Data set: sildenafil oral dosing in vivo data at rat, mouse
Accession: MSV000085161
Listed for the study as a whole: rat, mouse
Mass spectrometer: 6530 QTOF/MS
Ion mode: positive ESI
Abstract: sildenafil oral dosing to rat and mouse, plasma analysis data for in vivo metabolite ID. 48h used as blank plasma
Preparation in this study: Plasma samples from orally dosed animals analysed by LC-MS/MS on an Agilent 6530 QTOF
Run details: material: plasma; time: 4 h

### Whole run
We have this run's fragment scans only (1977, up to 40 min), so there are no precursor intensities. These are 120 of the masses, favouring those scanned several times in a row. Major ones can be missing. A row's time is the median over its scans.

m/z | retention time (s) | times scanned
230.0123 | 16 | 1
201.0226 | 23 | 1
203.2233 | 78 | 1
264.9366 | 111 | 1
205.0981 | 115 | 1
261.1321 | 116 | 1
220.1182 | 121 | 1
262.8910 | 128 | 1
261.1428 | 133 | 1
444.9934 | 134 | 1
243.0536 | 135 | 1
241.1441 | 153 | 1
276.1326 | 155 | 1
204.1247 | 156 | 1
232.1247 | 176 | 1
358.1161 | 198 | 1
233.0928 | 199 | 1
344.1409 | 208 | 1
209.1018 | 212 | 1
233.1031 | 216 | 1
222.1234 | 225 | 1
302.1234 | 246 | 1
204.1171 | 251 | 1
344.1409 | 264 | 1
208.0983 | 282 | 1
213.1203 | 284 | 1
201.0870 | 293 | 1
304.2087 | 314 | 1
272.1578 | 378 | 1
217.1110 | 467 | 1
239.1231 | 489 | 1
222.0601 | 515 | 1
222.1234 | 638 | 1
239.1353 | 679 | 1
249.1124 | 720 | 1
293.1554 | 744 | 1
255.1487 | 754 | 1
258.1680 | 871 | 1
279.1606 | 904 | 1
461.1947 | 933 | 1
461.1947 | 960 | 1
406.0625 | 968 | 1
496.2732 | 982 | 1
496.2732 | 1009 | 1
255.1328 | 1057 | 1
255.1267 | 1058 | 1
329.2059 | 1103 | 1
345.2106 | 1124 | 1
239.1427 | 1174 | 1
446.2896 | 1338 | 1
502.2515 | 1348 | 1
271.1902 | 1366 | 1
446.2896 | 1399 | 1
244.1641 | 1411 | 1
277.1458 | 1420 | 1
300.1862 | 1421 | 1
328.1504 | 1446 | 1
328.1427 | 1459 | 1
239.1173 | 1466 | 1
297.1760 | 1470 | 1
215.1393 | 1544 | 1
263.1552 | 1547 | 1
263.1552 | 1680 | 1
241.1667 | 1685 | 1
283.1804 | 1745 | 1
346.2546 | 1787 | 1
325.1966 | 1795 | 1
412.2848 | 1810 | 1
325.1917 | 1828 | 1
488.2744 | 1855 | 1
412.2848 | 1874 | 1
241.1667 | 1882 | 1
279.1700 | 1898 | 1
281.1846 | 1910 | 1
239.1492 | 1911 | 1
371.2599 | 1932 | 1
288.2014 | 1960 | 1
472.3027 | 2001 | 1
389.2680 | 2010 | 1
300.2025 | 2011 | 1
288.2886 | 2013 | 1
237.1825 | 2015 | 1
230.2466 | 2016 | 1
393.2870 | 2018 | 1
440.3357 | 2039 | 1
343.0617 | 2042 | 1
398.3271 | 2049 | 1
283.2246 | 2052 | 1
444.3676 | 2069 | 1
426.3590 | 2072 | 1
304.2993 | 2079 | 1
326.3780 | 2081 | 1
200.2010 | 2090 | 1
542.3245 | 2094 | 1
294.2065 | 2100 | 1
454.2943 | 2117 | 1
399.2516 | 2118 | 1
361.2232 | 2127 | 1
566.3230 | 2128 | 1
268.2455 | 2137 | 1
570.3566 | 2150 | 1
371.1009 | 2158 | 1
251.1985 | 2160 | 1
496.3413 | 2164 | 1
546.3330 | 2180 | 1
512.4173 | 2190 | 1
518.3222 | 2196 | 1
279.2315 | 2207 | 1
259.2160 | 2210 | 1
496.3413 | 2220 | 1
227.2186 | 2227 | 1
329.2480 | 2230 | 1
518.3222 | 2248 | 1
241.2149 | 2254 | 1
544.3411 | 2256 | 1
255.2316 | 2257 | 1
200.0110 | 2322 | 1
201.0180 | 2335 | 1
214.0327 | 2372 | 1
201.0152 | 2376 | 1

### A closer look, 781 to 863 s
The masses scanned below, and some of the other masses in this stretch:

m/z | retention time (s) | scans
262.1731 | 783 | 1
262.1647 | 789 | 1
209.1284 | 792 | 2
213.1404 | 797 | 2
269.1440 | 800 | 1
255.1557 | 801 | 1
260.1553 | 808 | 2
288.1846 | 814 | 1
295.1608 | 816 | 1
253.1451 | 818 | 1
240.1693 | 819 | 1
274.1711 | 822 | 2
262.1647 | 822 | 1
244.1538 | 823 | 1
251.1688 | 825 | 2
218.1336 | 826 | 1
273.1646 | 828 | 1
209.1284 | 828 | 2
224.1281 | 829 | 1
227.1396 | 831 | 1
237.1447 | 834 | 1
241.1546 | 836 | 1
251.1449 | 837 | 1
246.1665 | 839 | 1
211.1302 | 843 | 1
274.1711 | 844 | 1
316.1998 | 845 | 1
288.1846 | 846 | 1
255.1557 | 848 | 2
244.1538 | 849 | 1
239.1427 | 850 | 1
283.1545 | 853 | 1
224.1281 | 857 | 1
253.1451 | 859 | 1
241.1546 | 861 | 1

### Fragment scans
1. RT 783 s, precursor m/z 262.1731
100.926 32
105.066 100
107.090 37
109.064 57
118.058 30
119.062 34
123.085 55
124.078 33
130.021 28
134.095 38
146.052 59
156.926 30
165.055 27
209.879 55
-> Unassigned.

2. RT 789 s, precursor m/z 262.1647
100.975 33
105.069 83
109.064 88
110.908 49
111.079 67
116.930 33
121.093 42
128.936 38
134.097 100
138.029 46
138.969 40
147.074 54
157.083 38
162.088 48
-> Tentative formulas, best first: C12H24NO5+ 0.20. Small ions: 134.097 C9H12N+.

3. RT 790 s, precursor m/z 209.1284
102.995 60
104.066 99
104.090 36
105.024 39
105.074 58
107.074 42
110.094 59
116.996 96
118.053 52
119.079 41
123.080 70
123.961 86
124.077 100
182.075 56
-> Best ion formula, uncertain: C11H17N2O2+. Some main peaks are unassigned, so the spectrum may be mixed.

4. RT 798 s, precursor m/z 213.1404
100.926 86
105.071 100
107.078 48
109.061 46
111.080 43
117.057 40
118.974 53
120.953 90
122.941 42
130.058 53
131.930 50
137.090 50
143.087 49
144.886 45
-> Small ions: 105.071 C8H9+.

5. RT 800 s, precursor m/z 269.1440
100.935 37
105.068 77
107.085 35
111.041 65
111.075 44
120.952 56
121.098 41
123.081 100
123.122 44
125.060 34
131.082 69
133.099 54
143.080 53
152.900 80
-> No annotation.

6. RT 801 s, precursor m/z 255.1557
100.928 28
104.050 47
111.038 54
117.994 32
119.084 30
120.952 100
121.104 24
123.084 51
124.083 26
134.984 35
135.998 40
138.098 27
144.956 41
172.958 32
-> Not annotated.

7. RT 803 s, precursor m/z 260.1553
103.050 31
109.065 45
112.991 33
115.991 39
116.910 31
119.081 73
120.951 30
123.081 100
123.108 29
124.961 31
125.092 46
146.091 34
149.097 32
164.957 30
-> Small ions: 119.081 C4H11N2O2+.

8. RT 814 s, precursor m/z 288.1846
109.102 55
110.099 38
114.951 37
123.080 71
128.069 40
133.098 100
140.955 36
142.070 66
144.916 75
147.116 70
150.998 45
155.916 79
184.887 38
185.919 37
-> Small ions: 109.102 C8H13+.

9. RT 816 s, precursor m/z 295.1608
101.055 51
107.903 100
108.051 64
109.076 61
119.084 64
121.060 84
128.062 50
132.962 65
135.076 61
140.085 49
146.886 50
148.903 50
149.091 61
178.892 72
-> Small ions: 149.091 C5H13N2O3+, 109.076 C6H9N2+.

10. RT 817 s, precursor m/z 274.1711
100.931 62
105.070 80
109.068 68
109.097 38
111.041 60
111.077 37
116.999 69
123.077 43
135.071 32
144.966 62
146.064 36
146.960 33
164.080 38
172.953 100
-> Not annotated.

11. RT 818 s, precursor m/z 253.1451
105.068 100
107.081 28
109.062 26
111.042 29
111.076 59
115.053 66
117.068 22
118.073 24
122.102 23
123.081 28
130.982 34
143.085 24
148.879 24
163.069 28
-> Best ion formula, uncertain: C14H21O4+. The call may need more than this one scan. Some main peaks are unassigned, so the spectrum may be mixed.

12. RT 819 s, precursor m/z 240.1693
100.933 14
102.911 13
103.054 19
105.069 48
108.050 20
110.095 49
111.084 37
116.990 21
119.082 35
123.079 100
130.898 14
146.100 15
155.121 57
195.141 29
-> Unknown.

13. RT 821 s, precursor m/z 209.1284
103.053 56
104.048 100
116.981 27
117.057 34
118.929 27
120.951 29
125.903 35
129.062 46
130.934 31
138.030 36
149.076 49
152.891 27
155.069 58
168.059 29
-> Best ion formula, uncertain: C11H17N2O2+. Some main peaks are unassigned, so the spectrum may be mixed.

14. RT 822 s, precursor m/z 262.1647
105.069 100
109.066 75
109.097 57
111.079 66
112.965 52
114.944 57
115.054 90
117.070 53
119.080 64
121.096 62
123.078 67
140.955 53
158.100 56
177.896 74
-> Best ion formula, uncertain: C12H24NO5+. This ion alone may not settle the call. Some main peaks are unassigned, so the spectrum may be mixed.

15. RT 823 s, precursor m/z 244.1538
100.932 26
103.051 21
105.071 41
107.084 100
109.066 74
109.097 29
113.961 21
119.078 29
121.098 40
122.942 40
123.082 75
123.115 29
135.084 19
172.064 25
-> Best ion formula, uncertain: C12H22NO4+. Some main peaks are unassigned, so the spectrum may be mixed.

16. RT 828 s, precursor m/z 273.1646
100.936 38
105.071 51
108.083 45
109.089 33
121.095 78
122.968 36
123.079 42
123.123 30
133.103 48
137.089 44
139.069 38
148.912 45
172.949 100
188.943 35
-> No annotation.

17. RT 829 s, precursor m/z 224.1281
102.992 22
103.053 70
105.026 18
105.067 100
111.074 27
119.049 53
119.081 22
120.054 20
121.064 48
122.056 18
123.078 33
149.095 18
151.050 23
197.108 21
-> Best ion formula, uncertain: C12H18NO3+. Some main peaks are unassigned, so the spectrum may be mixed.

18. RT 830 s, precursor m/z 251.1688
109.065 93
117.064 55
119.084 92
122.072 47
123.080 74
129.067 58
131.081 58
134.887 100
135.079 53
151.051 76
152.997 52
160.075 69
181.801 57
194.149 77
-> Small ions: 131.081 C5H11N2O2+.

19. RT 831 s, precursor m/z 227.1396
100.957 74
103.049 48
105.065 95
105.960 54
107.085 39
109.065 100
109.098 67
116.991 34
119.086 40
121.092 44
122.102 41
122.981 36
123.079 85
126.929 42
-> Best ion formula, uncertain: C11H19N2O3+. This ion alone may not settle the call. Some main peaks are unassigned, so the spectrum may be mixed.

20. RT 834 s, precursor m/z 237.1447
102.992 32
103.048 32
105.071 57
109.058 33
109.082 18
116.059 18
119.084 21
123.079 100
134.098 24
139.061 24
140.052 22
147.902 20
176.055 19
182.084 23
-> Small ions: 134.098 C9H12N+.

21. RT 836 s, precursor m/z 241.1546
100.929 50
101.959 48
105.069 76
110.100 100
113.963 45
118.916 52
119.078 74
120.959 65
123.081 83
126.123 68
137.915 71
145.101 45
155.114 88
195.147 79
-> Best ion formula, uncertain: C12H21N2O3+. Some main peaks are unassigned, so the spectrum may be mixed.

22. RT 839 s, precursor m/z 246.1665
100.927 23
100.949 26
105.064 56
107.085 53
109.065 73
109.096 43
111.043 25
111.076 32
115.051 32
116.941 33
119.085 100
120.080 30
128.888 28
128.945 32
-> Unassigned.

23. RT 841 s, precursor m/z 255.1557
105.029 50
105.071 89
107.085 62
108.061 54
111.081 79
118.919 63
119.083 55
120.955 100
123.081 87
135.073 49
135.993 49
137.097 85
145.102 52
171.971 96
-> No annotation.

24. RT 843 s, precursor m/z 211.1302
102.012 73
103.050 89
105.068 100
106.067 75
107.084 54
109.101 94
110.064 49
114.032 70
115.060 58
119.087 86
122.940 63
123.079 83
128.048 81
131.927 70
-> The ion at 106.067 would be the monomer if this is a proton-bound dimer.

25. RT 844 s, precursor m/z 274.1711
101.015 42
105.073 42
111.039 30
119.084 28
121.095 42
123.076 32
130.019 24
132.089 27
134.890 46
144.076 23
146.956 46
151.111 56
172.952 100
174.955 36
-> Unknown.

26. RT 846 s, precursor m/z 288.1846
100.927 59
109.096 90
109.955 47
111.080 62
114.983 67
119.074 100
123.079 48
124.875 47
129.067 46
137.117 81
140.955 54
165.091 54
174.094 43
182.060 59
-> Unassigned.

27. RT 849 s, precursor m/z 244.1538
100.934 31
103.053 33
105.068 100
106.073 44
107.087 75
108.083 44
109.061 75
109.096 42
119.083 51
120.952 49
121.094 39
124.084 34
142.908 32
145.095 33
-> Best ion formula, uncertain: C12H22NO4+. Some main peaks are unassigned, so the spectrum may be mixed.

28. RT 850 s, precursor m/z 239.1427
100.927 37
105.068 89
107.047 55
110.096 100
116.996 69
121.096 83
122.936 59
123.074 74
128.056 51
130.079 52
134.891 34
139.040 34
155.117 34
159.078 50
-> Unknown.

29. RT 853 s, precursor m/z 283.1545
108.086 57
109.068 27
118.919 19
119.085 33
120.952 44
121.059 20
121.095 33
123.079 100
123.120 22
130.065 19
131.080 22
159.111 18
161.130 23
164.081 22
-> Best ion formula, uncertain: C15H23O5+. Some main peaks are unassigned, so the spectrum may be mixed.

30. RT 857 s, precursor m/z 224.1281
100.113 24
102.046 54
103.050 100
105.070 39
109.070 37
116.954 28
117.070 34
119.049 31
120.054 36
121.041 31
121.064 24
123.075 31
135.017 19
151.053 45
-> Best ion formula, uncertain: C12H18NO3+. Some main peaks are unassigned, so the spectrum may be mixed.

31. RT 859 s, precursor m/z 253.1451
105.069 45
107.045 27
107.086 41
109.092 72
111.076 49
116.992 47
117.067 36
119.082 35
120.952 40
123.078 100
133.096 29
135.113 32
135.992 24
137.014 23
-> Best ion formula, uncertain: C14H21O4+. The call may need more than this one scan. Some main peaks are unassigned, so the spectrum may be mixed.

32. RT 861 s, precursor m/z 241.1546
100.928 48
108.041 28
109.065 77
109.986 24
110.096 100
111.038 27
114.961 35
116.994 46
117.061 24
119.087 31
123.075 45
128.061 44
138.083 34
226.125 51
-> Best ion formula, uncertain: C12H21N2O3+. Some main peaks are unassigned, so the spectrum may be mixed.

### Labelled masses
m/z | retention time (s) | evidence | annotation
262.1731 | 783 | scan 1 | unlabelled
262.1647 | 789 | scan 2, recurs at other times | unlabelled (perhaps background, or a peak's tail)
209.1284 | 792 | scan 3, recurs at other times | tentatively C11H17N2O2+ (the spectrum may be mixed) (perhaps background, or a peak's tail)
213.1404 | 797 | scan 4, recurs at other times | unlabelled (perhaps background, or a peak's tail)
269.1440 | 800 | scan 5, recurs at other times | unlabelled (perhaps background, or a peak's tail)
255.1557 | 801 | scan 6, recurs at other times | unlabelled (perhaps background, or a peak's tail)
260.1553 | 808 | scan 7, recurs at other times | unlabelled (perhaps background, or a peak's tail)
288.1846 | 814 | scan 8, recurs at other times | unlabelled (perhaps background, or a peak's tail)
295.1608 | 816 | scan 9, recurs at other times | unlabelled (perhaps background, or a peak's tail)
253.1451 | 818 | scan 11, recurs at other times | tentatively C14H21O4+ (the spectrum may be mixed) (perhaps background, or a peak's tail)
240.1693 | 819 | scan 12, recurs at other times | unlabelled (perhaps background, or a peak's tail)
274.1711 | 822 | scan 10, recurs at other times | unlabelled (perhaps background, or a peak's tail)
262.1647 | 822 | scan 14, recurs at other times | tentatively C12H24NO5+ (the spectrum may be mixed) (perhaps background, or a peak's tail)
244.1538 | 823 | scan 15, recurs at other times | tentatively C12H22NO4+ (the spectrum may be mixed) (perhaps background, or a peak's tail)
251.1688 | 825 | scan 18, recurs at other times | unlabelled (perhaps background, or a peak's tail)
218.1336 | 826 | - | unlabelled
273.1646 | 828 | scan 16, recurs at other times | unlabelled (perhaps background, or a peak's tail)
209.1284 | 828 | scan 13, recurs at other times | tentatively C11H17N2O2+ (the spectrum may be mixed) (perhaps background, or a peak's tail)
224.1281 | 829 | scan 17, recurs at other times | tentatively C12H18NO3+ (the spectrum may be mixed) (perhaps background, or a peak's tail)
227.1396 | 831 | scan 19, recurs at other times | tentatively C11H19N2O3+ (the spectrum may be mixed) (perhaps background, or a peak's tail)
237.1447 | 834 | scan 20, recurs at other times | unlabelled (perhaps background, or a peak's tail)
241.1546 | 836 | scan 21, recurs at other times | tentatively C12H21N2O3+ (the spectrum may be mixed) (perhaps background, or a peak's tail)
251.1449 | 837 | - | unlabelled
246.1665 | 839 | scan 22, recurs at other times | unlabelled (perhaps background, or a peak's tail)
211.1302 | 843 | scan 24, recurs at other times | unlabelled (perhaps background, or a peak's tail)
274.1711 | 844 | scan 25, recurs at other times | unlabelled (perhaps background, or a peak's tail)
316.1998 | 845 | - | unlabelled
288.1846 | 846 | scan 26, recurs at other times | unlabelled (perhaps background, or a peak's tail)
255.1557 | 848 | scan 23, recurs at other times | unlabelled (perhaps background, or a peak's tail)
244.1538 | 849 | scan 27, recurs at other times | tentatively C12H22NO4+ (the spectrum may be mixed) (perhaps background, or a peak's tail)
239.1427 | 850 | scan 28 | unlabelled
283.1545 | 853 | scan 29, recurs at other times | tentatively C15H23O5+ (the spectrum may be mixed) (perhaps background, or a peak's tail)
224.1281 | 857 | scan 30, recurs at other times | tentatively C12H18NO3+ (the spectrum may be mixed) (perhaps background, or a peak's tail)
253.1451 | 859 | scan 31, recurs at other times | tentatively C14H21O4+ (the spectrum may be mixed) (perhaps background, or a peak's tail)
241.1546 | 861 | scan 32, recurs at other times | tentatively C12H21N2O3+ (the spectrum may be mixed) (perhaps background, or a peak's tail)